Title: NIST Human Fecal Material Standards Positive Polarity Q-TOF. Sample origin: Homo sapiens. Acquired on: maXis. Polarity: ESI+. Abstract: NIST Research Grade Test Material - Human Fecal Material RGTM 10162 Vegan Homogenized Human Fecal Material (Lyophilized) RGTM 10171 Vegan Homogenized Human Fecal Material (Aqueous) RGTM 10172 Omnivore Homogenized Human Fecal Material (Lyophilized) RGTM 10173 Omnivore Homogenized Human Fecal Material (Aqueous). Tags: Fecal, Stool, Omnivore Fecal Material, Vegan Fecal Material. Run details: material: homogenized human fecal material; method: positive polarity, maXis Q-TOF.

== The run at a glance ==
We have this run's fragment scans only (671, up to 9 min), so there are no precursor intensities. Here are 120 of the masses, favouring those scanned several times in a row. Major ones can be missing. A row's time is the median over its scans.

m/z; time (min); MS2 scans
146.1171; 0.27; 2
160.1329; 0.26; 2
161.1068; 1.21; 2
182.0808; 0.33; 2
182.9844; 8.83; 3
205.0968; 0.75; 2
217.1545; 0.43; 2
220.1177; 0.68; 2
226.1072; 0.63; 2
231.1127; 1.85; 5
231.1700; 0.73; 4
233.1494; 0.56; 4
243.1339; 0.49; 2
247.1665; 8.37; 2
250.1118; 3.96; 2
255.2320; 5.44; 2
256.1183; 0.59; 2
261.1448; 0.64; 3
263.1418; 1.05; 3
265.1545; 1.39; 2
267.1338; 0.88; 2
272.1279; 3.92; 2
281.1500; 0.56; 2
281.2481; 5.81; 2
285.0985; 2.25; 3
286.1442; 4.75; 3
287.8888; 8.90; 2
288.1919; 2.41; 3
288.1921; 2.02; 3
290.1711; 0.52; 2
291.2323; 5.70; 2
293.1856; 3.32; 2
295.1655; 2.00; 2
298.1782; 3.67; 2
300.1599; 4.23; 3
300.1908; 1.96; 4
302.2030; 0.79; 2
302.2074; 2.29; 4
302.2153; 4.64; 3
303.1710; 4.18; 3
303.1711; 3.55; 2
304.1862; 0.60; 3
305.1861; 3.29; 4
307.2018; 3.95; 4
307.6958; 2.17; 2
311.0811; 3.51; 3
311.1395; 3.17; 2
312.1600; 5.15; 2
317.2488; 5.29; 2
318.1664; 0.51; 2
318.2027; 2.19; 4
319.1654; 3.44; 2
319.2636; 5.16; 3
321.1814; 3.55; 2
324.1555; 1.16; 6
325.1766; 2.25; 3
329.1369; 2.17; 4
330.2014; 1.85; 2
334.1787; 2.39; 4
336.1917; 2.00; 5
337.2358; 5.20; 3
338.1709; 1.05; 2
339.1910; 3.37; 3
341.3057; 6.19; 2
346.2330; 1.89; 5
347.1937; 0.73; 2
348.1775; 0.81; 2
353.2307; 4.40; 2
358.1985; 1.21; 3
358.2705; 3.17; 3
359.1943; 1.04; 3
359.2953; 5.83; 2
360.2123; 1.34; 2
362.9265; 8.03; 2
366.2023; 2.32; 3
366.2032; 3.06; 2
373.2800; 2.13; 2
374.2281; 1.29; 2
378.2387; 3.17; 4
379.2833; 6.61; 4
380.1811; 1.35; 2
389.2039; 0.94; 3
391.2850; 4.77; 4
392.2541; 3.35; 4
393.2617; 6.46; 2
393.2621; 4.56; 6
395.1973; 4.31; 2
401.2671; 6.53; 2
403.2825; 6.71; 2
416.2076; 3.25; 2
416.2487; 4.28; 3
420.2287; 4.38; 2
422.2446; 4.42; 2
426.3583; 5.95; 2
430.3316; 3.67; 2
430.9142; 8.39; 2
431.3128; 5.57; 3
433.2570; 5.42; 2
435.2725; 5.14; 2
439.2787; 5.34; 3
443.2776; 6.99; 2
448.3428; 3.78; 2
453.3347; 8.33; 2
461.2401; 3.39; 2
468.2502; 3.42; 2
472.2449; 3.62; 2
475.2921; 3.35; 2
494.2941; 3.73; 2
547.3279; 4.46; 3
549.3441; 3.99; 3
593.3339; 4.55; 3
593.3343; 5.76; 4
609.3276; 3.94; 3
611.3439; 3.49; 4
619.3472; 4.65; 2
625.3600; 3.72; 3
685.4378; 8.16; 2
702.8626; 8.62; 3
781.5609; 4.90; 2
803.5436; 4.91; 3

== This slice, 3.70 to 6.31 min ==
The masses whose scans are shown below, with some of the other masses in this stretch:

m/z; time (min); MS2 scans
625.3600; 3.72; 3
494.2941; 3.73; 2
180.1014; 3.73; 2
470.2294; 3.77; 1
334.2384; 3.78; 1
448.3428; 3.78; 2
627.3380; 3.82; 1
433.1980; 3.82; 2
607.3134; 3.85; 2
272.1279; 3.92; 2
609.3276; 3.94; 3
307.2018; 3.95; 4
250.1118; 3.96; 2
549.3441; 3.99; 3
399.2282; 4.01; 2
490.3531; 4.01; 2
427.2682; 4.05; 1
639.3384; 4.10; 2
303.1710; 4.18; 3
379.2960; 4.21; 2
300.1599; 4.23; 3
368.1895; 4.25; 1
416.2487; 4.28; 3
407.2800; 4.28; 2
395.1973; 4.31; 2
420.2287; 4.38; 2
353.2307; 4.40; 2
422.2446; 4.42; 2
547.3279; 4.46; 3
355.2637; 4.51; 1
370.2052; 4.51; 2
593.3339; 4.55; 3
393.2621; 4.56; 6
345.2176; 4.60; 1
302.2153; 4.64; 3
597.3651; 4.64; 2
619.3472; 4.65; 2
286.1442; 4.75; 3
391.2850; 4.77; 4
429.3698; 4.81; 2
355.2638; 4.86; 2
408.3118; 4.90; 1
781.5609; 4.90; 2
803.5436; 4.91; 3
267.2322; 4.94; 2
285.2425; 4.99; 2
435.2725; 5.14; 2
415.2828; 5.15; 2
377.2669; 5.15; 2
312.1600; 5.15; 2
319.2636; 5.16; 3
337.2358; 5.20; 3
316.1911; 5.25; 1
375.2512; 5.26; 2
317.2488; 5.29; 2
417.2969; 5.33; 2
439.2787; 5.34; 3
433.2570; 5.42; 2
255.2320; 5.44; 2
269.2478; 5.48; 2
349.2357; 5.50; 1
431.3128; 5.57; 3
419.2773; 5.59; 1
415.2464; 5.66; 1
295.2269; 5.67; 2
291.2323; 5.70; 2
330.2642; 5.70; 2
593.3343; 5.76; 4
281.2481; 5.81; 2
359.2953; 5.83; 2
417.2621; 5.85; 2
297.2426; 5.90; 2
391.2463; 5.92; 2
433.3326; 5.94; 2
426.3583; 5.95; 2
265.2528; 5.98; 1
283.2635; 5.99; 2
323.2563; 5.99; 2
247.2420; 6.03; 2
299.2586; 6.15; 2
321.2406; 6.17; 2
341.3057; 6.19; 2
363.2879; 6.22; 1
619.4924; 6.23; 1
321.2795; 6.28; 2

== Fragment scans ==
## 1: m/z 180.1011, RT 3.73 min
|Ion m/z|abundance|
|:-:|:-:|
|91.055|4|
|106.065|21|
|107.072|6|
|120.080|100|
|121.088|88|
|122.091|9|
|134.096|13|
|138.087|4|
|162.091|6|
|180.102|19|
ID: Ion C10H14NO2+, likely [M+H]+ of C10H13NO2; structure open. (p = 0.81).
Fragment ions:
  m/z 91.055 C7H7+ (loss of C3H7NO2)
  m/z 106.065 C7H8N+ (loss of C3H6O2)
  m/z 121.088 C8H11N+•
  m/z 134.096 C9H12N+ (loss of CH2O2)
  m/z 162.091 C10H12NO+ (loss of H2O)
  m/z 180.102 C10H14NO2+ precursor

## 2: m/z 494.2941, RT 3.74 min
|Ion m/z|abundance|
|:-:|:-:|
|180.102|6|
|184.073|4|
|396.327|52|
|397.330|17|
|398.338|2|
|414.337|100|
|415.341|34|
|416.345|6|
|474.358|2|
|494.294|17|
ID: Ion C27H44NO5S+, likely [M+H]+ of C27H43NO5S; structure open. (p = 0.81).
Fragment ions:
  m/z 180.102 C10H14NO2+
  m/z 396.327 C27H42NO+ (loss of H2O4S)
  m/z 414.337 C27H44NO2+ (loss of SO3)
  m/z 494.294 C27H44NO5S+ precursor

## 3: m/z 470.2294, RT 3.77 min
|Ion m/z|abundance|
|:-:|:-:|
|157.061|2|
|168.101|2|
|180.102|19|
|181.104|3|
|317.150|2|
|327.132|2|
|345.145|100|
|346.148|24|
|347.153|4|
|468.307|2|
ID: Ranked ion formulas (unconfirmed): C25H32N3O6+, score 0.12.

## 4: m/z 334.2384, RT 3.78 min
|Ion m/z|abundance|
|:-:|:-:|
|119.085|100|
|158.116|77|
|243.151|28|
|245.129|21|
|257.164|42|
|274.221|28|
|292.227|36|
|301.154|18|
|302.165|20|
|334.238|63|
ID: Best ion formula, uncertain: C20H32NO3+. A better scan would help confirm this. (p = 0.83).
Fragment ions:
  m/z 119.085 C9H11+
  m/z 158.116 C8H16NO2+ (loss of C12H16O)
  m/z 292.227 C18H30NO2+ (loss of C2H2O)
  m/z 334.238 C20H32NO3+ precursor

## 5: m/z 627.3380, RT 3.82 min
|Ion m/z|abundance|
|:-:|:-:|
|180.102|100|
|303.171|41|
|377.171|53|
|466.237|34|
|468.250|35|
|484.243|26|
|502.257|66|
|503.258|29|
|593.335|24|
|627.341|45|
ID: Best ion formula, uncertain: C33H47N4O8+. A better scan would help confirm this. (p = 0.72).
Fragment ions:
  m/z 180.102 C10H14NO2+
  m/z 466.237 C31H32NO3+
  m/z 502.257 C31H36NO5+
  m/z 627.341 C33H47N4O8+ precursor

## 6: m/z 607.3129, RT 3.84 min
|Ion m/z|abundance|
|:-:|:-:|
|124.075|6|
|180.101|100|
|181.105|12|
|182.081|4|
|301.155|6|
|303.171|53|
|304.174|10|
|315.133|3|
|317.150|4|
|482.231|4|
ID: Ion C33H43N4O7+, likely [M+H]+ of C33H42N4O7; structure open. (p = 0.89).
Fragment ions:
  m/z 124.075 C7H10NO+
  m/z 180.101 C10H14NO2+
  m/z 301.155 C17H21N2O3+
  m/z 303.171 C17H23N2O3+
  m/z 317.150 C17H21N2O4+
  m/z 482.231 C31H32NO4+

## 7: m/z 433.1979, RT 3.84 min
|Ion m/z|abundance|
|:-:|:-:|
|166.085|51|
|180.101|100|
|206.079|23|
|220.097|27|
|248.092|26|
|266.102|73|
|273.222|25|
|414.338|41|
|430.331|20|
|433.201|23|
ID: Ranked ion formulas (unconfirmed): C22H29N2O7+, score 0.29.

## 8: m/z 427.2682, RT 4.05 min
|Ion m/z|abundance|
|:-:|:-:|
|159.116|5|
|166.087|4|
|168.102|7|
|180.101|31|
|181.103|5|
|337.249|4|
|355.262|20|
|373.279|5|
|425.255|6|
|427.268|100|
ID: Low-mass fragments fit 168.102 C9H14NO2+, 159.116 C12H15+.

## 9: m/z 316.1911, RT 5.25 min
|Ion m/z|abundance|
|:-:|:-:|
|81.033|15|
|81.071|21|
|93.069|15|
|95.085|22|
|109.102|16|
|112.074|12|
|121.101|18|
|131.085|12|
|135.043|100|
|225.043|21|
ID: [M+H]+ of C19H25NO3, probably piperettine, O=C(CCCCC=Cc1ccc2c(c1)OCO2)N1CCCCC1. (p = 0.76).
Fragment ions:
  m/z 81.033 C5H5O+
  m/z 81.071 C6H9+
  m/z 93.069 C7H9+
  m/z 95.085 C7H11+
  m/z 112.074 C6H10NO+
  m/z 121.101 C9H13+ (loss of C10H13NO3)
  m/z 131.085 C10H11+ (loss of C9H15NO3)
  m/z 135.043 C8H7O2+ (loss of C11H19NO)
Candidates for C19H25NO3 [M+H]+, with the chance of each:
  piperettine, O=C(CCCCC=Cc1ccc2c(c1)OCO2)N1CCCCC1 (0.76)
  something else (0.24)

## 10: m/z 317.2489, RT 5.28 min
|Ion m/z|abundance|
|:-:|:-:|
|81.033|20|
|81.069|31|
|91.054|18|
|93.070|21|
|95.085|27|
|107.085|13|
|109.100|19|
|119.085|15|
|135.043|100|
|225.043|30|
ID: Composition C21H33O2+; not identified further. A better scan would help confirm this. (p = 0.93).
Fragment ions:
  m/z 81.033 C5H5O+
  m/z 81.069 C6H9+
  m/z 91.054 C7H7+
  m/z 93.070 C7H9+
  m/z 95.085 C7H11+
  m/z 107.085 C8H11+
  m/z 109.100 C8H13+
  m/z 119.085 C9H11+ (loss of C12H22O2)
  m/z 135.043 C8H7O2+ (loss of C13H26)

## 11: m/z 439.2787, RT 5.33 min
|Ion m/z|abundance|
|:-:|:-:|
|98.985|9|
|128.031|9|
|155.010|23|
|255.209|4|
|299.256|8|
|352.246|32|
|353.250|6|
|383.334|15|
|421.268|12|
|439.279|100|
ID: Ion C21H40N2NaO6+, likely [M+Na]+ of C21H40N2O6; structure open. (p = 0.74).
Fragment ions:
  m/z 128.031 C3H7NNaO3+
  m/z 255.209 C19H27+
  m/z 299.256 C18H35O3+ (loss of C3H5N2NaO3)
  m/z 421.268 C21H38N2NaO5+ (loss of H2O)
  m/z 439.279 C21H40N2NaO6+ precursor

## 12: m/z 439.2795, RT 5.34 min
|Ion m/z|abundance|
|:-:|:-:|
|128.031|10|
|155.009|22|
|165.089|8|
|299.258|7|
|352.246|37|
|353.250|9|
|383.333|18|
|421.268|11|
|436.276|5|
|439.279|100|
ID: Ion C21H40N2NaO6+, likely [M+Na]+ of C21H40N2O6; structure open. (p = 0.74).
Fragment ions:
  m/z 128.031 C3H7NNaO3+
  m/z 165.089 C8H14NaO2+
  m/z 299.258 C18H35O3+ (loss of C3H5N2NaO3)
  m/z 421.268 C21H38N2NaO5+ (loss of H2O)

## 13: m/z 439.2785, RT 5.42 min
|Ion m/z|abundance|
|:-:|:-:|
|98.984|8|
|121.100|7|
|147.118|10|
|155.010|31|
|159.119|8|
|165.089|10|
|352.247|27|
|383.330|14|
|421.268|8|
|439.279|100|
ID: Ion C21H40N2NaO6+, likely [M+Na]+ of C21H40N2O6; structure open. (p = 0.71).
Fragment ions:
  m/z 121.100 C9H13+
  m/z 165.089 C10H13O2+
  m/z 352.247 C20H34NO4+
  m/z 421.268 C21H38N2NaO5+ (loss of H2O)
  m/z 439.279 C21H40N2NaO6+ precursor

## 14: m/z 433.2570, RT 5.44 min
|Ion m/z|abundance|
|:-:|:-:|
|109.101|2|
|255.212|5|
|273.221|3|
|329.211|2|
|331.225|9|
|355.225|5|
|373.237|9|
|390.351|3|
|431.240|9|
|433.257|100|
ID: Ion C23H38NaO6+, likely [M+Na]+ of C23H38O6; structure open. (p = 0.71).
Fragment ions:
  m/z 109.101 C8H13+
  m/z 273.221 C19H29O+ (loss of C4H9NaO5)
  m/z 329.211 C21H29O3+
  m/z 355.225 C23H31O3+
  m/z 373.237 C23H33O4+
  m/z 433.257 C23H38NaO6+ precursor

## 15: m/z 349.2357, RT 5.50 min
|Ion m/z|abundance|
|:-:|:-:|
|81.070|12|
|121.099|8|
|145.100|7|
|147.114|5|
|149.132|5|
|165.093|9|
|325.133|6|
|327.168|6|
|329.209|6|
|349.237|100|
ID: Best ion formula, uncertain: C21H33O4+.

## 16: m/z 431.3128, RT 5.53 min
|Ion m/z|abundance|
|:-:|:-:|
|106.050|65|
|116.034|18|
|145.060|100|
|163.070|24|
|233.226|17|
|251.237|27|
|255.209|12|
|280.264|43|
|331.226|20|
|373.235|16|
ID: Tentatively N-3-hydroxy-13-methyl-hexadecanoyl glycyl-serine, CC(C)CCCCCCCCCCCC(O)CC(=O)NCC(=O)NC(CO)C(=O)O or a related isomer (C22H42N2O6, [M+H]+). (p = 0.63).
Fragment ions:
  m/z 106.050 C3H8NO3+
  m/z 116.034 C4H6NO3+
  m/z 145.060 C5H9N2O3+
  m/z 163.070 C5H11N2O4+
  m/z 233.226 C17H29+ (loss of C5H14N2O6)
  m/z 251.237 C17H31O+ (loss of C5H12N2O5)
  m/z 255.209 C19H27+
  m/z 280.264 C18H34NO+ (loss of C4H9NO5)
  m/z 331.226 C21H31O3+

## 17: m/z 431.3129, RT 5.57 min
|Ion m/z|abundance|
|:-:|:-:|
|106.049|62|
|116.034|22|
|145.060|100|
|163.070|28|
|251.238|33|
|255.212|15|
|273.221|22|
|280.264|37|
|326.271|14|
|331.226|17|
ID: Tentatively N-3-hydroxy-13-methyl-hexadecanoyl glycyl-serine, CC(C)CCCCCCCCCCCC(O)CC(=O)NCC(=O)NC(CO)C(=O)O or a related isomer (C22H42N2O6, [M+H]+). (p = 0.62). Class: Carboxylic acids and derivatives.
Fragment ions:
  m/z 106.049 C3H8NO3+
  m/z 116.034 C4H6NO3+
  m/z 145.060 C5H9N2O3+
  m/z 163.070 C5H11N2O4+
  m/z 273.221 C19H29O+
  m/z 280.264 C18H34NO+ (loss of C4H9NO5)
  m/z 331.226 C21H31O3+

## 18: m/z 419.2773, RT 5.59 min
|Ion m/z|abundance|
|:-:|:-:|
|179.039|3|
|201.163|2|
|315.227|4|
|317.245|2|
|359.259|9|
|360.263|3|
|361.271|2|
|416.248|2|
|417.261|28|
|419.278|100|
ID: Composition C23H40NaO5+; not identified further. A better scan would help confirm this.

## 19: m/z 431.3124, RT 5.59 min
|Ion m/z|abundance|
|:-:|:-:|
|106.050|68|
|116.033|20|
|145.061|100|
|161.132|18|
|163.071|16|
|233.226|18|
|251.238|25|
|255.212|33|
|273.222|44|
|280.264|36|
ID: Tentatively N-3-hydroxy-13-methyl-hexadecanoyl glycyl-serine, CC(C)CCCCCCCCCCCC(O)CC(=O)NCC(=O)NC(CO)C(=O)O or a related isomer (C22H42N2O6, [M+H]+). (p = 0.60).
Fragment ions:
  m/z 106.050 C3H8NO3+
  m/z 116.033 C4H6NO3+
  m/z 145.061 C5H9N2O3+
  m/z 161.132 C12H17+
  m/z 163.071 C5H11N2O4+
  m/z 233.226 C17H29+ (loss of C5H14N2O6)
  m/z 273.222 C19H29O+
  m/z 280.264 C18H34NO+ (loss of C4H9NO5)

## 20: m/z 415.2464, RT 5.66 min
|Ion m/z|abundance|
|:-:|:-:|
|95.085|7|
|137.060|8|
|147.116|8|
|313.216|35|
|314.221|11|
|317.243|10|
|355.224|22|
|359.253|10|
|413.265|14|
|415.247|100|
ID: Losses from the precursor: C2H4O2 to 355.224. Low-mass fragments fit 147.116 C11H15+, 137.060 C8H9O2+, 95.085 C7H11+.

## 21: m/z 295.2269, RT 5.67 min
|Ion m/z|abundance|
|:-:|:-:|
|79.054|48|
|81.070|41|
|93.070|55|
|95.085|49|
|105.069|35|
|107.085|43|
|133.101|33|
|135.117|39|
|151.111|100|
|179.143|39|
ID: Ion C18H31O3+, likely [M+H]+ of C18H30O3; structure open. (p = 0.81).
Fragment ions:
  m/z 79.054 C6H7+
  m/z 81.070 C6H9+
  m/z 93.070 C7H9+
  m/z 95.085 C7H11+
  m/z 105.069 C8H9+ (loss of C10H22O3)
  m/z 107.085 C8H11+ (loss of C10H20O3)
  m/z 133.101 C10H13+ (loss of C8H18O3)
  m/z 135.117 C10H15+ (loss of C8H16O3)
  m/z 151.111 C10H15O+ (loss of C8H16O2)
  m/z 179.143 C12H19O+ (loss of C6H12O2)

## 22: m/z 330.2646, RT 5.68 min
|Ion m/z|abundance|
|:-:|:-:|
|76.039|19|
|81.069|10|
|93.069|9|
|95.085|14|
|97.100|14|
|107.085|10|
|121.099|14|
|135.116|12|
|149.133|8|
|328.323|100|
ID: Composition C18H36NO4+; not identified further. Much of the strong signal is not assigned to this ion.

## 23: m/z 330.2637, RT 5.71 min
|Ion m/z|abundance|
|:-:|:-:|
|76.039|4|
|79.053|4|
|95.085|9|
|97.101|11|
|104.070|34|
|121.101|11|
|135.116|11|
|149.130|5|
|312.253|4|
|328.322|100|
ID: Composition C18H36NO4+; not identified further. Much of the strong signal is not assigned to this ion.

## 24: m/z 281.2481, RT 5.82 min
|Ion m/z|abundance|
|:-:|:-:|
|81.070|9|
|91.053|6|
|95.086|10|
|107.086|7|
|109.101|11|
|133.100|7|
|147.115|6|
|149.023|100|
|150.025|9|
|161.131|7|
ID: Composition C18H33O2+; not identified further. Much of the strong signal is not assigned to this ion.

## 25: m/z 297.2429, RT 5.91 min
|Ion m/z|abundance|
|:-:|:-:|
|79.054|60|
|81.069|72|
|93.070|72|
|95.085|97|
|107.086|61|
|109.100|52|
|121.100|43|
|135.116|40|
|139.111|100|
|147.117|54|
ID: Probably FA 18:2;O, C18H32O3, as [M+H]+. (p = 0.82).
Fragment ions:
  m/z 79.054 C6H7+
  m/z 81.069 C6H9+
  m/z 93.070 C7H9+
  m/z 95.085 C7H11+
  m/z 107.086 C8H11+ (loss of C10H22O3)
  m/z 109.100 C8H13+ (loss of C10H20O3)
  m/z 121.100 C9H13+ (loss of C9H20O3)
  m/z 135.116 C10H15+ (loss of C8H18O3)
  m/z 139.111 C9H15O+ (loss of C9H18O2)
  m/z 147.117 C11H15+

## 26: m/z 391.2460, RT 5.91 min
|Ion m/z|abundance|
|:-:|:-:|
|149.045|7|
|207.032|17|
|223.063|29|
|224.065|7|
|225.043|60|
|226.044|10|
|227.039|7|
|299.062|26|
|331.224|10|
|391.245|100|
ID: Reads as siloxane background ion. (p = 0.95)

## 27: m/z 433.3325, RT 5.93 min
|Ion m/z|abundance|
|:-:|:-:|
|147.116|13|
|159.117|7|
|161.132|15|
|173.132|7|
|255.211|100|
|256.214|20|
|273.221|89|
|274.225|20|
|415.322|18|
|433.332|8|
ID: Tentatively Barbourgenin, CC1C2C(CC3C4CCC5CC(O)CCC5(C)C4CCC32C)OC12CCC(CO)CO2 or a related isomer (C27H44O4, [M+H]+). (p = 0.50).
Fragment ions:
  m/z 147.116 C11H15+
  m/z 159.117 C12H15+
  m/z 161.132 C12H17+
  m/z 173.132 C13H17+
  m/z 255.211 C19H27+ (loss of C8H18O4)
  m/z 273.221 C19H29O+ (loss of C8H16O3)
  m/z 415.322 C27H43O3+ (loss of H2O)
  m/z 433.332 C27H45O4+ precursor

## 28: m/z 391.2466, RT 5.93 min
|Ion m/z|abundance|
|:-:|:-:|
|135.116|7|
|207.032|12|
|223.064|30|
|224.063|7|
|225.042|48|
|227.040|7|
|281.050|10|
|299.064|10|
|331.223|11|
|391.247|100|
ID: Losses from the precursor: C2H4O2 to 331.223. Low-mass fragments fit 135.116 C10H15+.

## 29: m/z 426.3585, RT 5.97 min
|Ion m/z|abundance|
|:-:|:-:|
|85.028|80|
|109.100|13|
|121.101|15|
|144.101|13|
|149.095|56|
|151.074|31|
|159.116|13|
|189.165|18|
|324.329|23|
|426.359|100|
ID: Ranked ion formulas (unconfirmed): C25H48NO4+, score 0.68. Top candidate: [M+H]+ of C25H47NO4. If C25H48NO4+: peaks explained: 159.116 C12H15+, 151.074 C9H11O2+, 149.095 C10H13O+, 144.101 C7H14NO2+, 121.101 C9H13+, 109.100 C8H13+, 85.028 C4H5O2+.

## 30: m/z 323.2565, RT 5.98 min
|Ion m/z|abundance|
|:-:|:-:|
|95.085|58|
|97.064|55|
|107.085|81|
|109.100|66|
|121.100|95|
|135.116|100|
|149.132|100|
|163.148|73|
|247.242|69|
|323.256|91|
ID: Best ion formula, uncertain: C18H36NaO3+. (p = 0.75).
Fragment ions:
  m/z 95.085 C7H11+
  m/z 97.064 C6H9O+
  m/z 107.085 C8H11+
  m/z 109.100 C8H13+
  m/z 121.100 C9H13+
  m/z 135.116 C10H15+
  m/z 149.132 C11H17+
  m/z 163.148 C12H19+
  m/z 247.242 C18H31+
  m/z 323.256 C18H36NaO3+ precursor
Candidates for C18H36O3 [M+Na]+, with the chance of each:
  18-hydroxyoctadecanoic acid, O=C(O)CCCCCCCCCCCCCCCCCO (0.24)
  10(S)-Hydroxyoctadecanoic acid, CCCCCCCCC(O)CCCCCCCCC(=O)O (0.11)
  9-hydroxy-octadecanoate, CCCCCCCCCC(O)CCCCCCCC(=O)O (0.04)
  11-Hydroxystearic acid, CCCCCCCC(O)CCCCCCCCCC(=O)O (0.04)
  something else (0.57)

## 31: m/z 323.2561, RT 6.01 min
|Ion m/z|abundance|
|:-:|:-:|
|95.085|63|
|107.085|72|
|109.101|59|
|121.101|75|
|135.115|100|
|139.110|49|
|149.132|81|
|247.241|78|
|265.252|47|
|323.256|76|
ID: Best ion formula, uncertain: C18H36NaO3+. (p = 0.75).
Fragment ions:
  m/z 95.085 C7H11+
  m/z 107.085 C8H11+
  m/z 109.101 C8H13+
  m/z 121.101 C9H13+
  m/z 135.115 C10H15+
  m/z 149.132 C11H17+
  m/z 247.241 C18H31+
  m/z 265.252 C18H33O+
  m/z 323.256 C18H36NaO3+ precursor
Candidates for C18H36O3 [M+Na]+, with the chance of each:
  18-hydroxyoctadecanoic acid, O=C(O)CCCCCCCCCCCCCCCCCO (0.24)
  10(S)-Hydroxyoctadecanoic acid, CCCCCCCCC(O)CCCCCCCCC(=O)O (0.11)
  9-hydroxy-octadecanoate, CCCCCCCCCC(O)CCCCCCCC(=O)O (0.04)
  11-Hydroxystearic acid, CCCCCCCC(O)CCCCCCCCCC(=O)O (0.04)
  something else (0.57)

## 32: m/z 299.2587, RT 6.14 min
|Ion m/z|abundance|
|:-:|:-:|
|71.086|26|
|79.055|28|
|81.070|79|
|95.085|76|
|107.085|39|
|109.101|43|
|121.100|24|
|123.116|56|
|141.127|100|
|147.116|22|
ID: Tentatively 10-Oxooctadecanoic acid, CCCCCCCCC(=O)CCCCCCCCC(=O)O (C18H34O3, [M+H]+). (p = 0.65).
Fragment ions:
  m/z 71.086 C5H11+
  m/z 81.070 C6H9+
  m/z 95.085 C7H11+
  m/z 107.085 C8H11+
  m/z 109.101 C8H13+ (loss of C10H22O3)
  m/z 121.100 C9H13+
  m/z 123.116 C9H15+ (loss of C9H20O3)
  m/z 141.127 C9H17O+ (loss of C9H18O2)
  m/z 147.116 C11H15+
Candidates for C18H34O3 [M+H]+, with the chance of each:
  10-Oxooctadecanoic acid, CCCCCCCCC(=O)CCCCCCCCC(=O)O (0.65)
  something else (0.35)

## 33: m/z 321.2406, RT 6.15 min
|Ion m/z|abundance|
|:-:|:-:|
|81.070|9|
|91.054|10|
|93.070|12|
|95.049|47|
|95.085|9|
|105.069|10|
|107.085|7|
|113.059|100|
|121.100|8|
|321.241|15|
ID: Elutes with scan 32, and together they fit one molecule, C18H34O3, as [M+H]+ there and [M+Na]+ here. Tentatively 10-Oxooctadecanoic acid, CCCCCCCCC(=O)CCCCCCCCC(=O)O (C18H34O3, [M+Na]+). This ion alone may not settle the call. (p = 0.58).
Fragment ions:
  m/z 81.070 C6H9+
  m/z 91.054 C7H7+
  m/z 93.070 C7H9+
  m/z 95.049 C6H7O+
  m/z 95.085 C7H11+
  m/z 105.069 C8H9+
  m/z 107.085 C8H11+
  m/z 113.059 C6H9O2+
  m/z 121.100 C9H13+
  m/z 321.241 C18H34NaO3+ precursor

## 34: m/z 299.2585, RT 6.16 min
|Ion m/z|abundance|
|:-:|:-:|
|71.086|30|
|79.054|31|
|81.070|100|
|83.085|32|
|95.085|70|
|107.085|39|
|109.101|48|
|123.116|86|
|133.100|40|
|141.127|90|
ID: Tentatively 10-Oxooctadecanoic acid, CCCCCCCCC(=O)CCCCCCCCC(=O)O (C18H34O3, [M+H]+). (p = 0.65). Class: Fatty Acyls.
Fragment ions:
  m/z 71.086 C5H11+
  m/z 79.054 C6H7+
  m/z 81.070 C6H9+
  m/z 83.085 C6H11+
  m/z 95.085 C7H11+
  m/z 107.085 C8H11+
  m/z 109.101 C8H13+ (loss of C10H22O3)
  m/z 123.116 C9H15+ (loss of C9H20O3)
  m/z 133.100 C10H13+
  m/z 141.127 C9H17O+ (loss of C9H18O2)
Candidates for C18H34O3 [M+H]+, with the chance of each:
  10-Oxooctadecanoic acid, CCCCCCCCC(=O)CCCCCCCCC(=O)O (0.65)
  something else (0.35)

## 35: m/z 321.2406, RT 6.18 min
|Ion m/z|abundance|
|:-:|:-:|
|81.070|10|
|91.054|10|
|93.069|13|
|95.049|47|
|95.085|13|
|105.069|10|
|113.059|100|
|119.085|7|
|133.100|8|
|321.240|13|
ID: Appears at about the same time as scan 32, and together they fit one molecule, C18H34O3, as [M+H]+ there and [M+Na]+ here. That would make the ion C18H34NaO3+.
Fragment ions:
  m/z 81.070 C6H9+
  m/z 91.054 C7H7+
  m/z 93.069 C7H9+
  m/z 95.049 C6H7O+
  m/z 95.085 C7H11+
  m/z 105.069 C8H9+
  m/z 113.059 C6H9O2+
  m/z 119.085 C9H11+
  m/z 133.100 C10H13+
  m/z 321.240 C18H34NaO3+ precursor

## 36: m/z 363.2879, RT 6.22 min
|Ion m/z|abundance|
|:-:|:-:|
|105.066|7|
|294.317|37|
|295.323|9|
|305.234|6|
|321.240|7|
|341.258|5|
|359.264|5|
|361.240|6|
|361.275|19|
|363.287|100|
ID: Composition C21H40NaO3+; not identified further. This ion alone may not settle the call.

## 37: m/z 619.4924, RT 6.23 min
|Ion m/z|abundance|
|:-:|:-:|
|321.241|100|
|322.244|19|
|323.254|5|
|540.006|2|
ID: Best ion formula, uncertain: C36H68NaO6+. (p = 0.82).
Fragment ions:
  m/z 323.254 C18H36NaO3+

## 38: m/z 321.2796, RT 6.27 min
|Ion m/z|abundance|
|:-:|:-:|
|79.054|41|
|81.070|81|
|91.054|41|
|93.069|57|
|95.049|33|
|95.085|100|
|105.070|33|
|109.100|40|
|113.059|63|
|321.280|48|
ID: A weak lead: FA 21:3, C21H36O2, [M+H]+. (p = 0.56).
Fragment ions:
  m/z 79.054 C6H7+
  m/z 81.070 C6H9+
  m/z 91.054 C7H7+
  m/z 93.069 C7H9+
  m/z 95.049 C6H7O+
  m/z 95.085 C7H11+
  m/z 105.070 C8H9+
  m/z 109.100 C8H13+
  m/z 113.059 C6H9O2+
  m/z 321.280 C21H37O2+ precursor

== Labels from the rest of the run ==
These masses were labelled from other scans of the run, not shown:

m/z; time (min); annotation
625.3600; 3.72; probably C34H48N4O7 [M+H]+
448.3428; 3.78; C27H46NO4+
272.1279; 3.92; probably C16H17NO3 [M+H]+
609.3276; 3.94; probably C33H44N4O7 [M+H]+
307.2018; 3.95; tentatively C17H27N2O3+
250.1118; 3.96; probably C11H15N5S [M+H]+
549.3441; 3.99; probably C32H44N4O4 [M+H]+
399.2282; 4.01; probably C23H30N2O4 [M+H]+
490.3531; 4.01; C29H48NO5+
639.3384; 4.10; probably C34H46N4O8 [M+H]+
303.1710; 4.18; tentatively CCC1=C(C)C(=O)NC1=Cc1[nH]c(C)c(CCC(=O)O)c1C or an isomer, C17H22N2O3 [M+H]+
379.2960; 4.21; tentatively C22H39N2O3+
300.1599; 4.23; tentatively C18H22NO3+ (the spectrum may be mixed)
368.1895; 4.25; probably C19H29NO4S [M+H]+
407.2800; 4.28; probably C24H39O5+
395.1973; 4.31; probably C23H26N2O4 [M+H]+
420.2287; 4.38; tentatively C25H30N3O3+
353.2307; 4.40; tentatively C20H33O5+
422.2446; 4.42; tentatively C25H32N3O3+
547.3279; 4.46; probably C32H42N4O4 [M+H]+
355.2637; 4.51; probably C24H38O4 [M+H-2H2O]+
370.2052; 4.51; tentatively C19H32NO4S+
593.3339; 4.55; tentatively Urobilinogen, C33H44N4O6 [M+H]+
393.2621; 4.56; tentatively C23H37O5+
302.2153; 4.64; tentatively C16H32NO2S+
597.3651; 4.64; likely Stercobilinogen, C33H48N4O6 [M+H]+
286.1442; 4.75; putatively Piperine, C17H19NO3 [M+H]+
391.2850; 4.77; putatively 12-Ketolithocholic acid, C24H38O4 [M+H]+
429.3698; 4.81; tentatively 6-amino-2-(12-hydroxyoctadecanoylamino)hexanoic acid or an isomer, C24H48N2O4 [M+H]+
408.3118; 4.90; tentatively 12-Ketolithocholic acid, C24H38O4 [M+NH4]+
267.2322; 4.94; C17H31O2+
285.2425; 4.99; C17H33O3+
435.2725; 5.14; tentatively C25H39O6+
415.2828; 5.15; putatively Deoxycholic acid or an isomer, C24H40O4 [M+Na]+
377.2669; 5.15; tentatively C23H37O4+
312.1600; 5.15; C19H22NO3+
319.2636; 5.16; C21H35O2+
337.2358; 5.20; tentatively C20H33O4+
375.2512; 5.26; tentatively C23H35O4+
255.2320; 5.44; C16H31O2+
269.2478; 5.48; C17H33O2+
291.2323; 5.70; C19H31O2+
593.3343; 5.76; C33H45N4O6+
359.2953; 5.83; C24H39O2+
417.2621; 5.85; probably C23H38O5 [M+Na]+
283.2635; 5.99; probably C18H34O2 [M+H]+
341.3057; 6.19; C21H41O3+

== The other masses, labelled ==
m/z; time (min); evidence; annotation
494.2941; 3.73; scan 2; probably C27H43NO5S [M+H]+
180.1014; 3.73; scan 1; probably C10H13NO2 [M+H]+
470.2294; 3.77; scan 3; unlabelled
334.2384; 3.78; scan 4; tentatively C20H32NO3+
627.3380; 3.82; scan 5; tentatively C33H47N4O8+
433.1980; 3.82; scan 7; unlabelled
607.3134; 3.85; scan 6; probably C33H42N4O7 [M+H]+
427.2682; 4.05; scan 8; unlabelled
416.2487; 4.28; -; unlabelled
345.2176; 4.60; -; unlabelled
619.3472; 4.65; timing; probably [M+Na]+ of the molecule that gives 597.3651 (likely Stercobilinogen)
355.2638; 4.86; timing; probably [M+H-2H2O]+ of the molecule that gives 408.3118 (tentatively 12-Ketolithocholic acid)
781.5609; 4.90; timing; probably [2M+H]+ of the molecule that gives 408.3118 (tentatively 12-Ketolithocholic acid)
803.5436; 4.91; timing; probably [2M+Na]+ of the molecule that gives 408.3118 (tentatively 12-Ketolithocholic acid)
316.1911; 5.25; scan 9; likely piperettine, C19H25NO3 [M+H]+
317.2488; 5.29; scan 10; probably C21H33O2+
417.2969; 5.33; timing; probably [M+H]+ of the molecule that gives 439.2787 (C21H40N2O6)
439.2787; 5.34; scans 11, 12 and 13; probably C21H40N2O6 [M+Na]+
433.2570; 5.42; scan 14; probably C23H38O6 [M+Na]+
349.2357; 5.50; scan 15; tentatively C21H33O4+
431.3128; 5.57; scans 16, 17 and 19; tentatively N-3-hydroxy-13-methyl-hexadecanoyl glycyl-serine or an isomer, C22H42N2O6 [M+H]+
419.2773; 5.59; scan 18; probably C23H40NaO5+
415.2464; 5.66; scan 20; unlabelled
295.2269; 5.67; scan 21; probably C18H30O3 [M+H]+
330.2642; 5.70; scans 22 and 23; probably C18H36NO4+ (the spectrum may be mixed)
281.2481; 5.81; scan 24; probably C18H33O2+ (the spectrum may be mixed)
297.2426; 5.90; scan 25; likely FA 18:2;O, C18H32O3 [M+H]+
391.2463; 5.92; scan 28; unlabelled
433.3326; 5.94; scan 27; tentatively Barbourgenin or an isomer, C27H44O4 [M+H]+
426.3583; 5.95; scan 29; unlabelled
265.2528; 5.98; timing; probably [M+H-H2O]+ of the molecule that gives 283.2635 (C18H34O2)
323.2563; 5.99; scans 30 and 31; tentatively C18H36NaO3+
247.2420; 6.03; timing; probably [M+H-2H2O]+ of the molecule that gives 283.2635 (C18H34O2)
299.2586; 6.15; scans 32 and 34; tentatively 10-Oxooctadecanoic acid, C18H34O3 [M+H]+
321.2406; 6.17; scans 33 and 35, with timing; probably [M+Na]+ of the molecule that gives 299.2586 (tentatively 10-Oxooctadecanoic acid)
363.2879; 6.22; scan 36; probably C21H40NaO3+
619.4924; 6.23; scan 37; tentatively C36H68NaO6+
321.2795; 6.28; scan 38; tentatively FA 21:3, C21H36O2 [M+H]+

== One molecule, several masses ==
- At 4.64 min, 2 masses probably come from one molecule, likely Stercobilinogen (C33H48N4O6): 597.3651 [M+H]+ and 619.3472 [M+Na]+.
- At 4.90 min, 4 masses probably come from one molecule, tentatively 12-Ketolithocholic acid (C24H38O4): 408.3118 [M+NH4]+, 355.2638 [M+H-2H2O]+, 781.5609 [2M+H]+ and 803.5436 [2M+Na]+.
- At 5.34 min, 2 masses probably come from one molecule, C21H40N2O6: 439.2787 [M+Na]+ and 417.2969 [M+H]+.
- At 5.99 min, 3 masses probably come from one molecule, C18H34O2: 283.2635 [M+H]+, 265.2528 [M+H-H2O]+ and 247.2420 [M+H-2H2O]+.
- At 6.15 min, 2 masses probably come from one molecule, tentatively 10-Oxooctadecanoic acid (C18H34O3): 299.2586 [M+H]+ and 321.2406 [M+Na]+.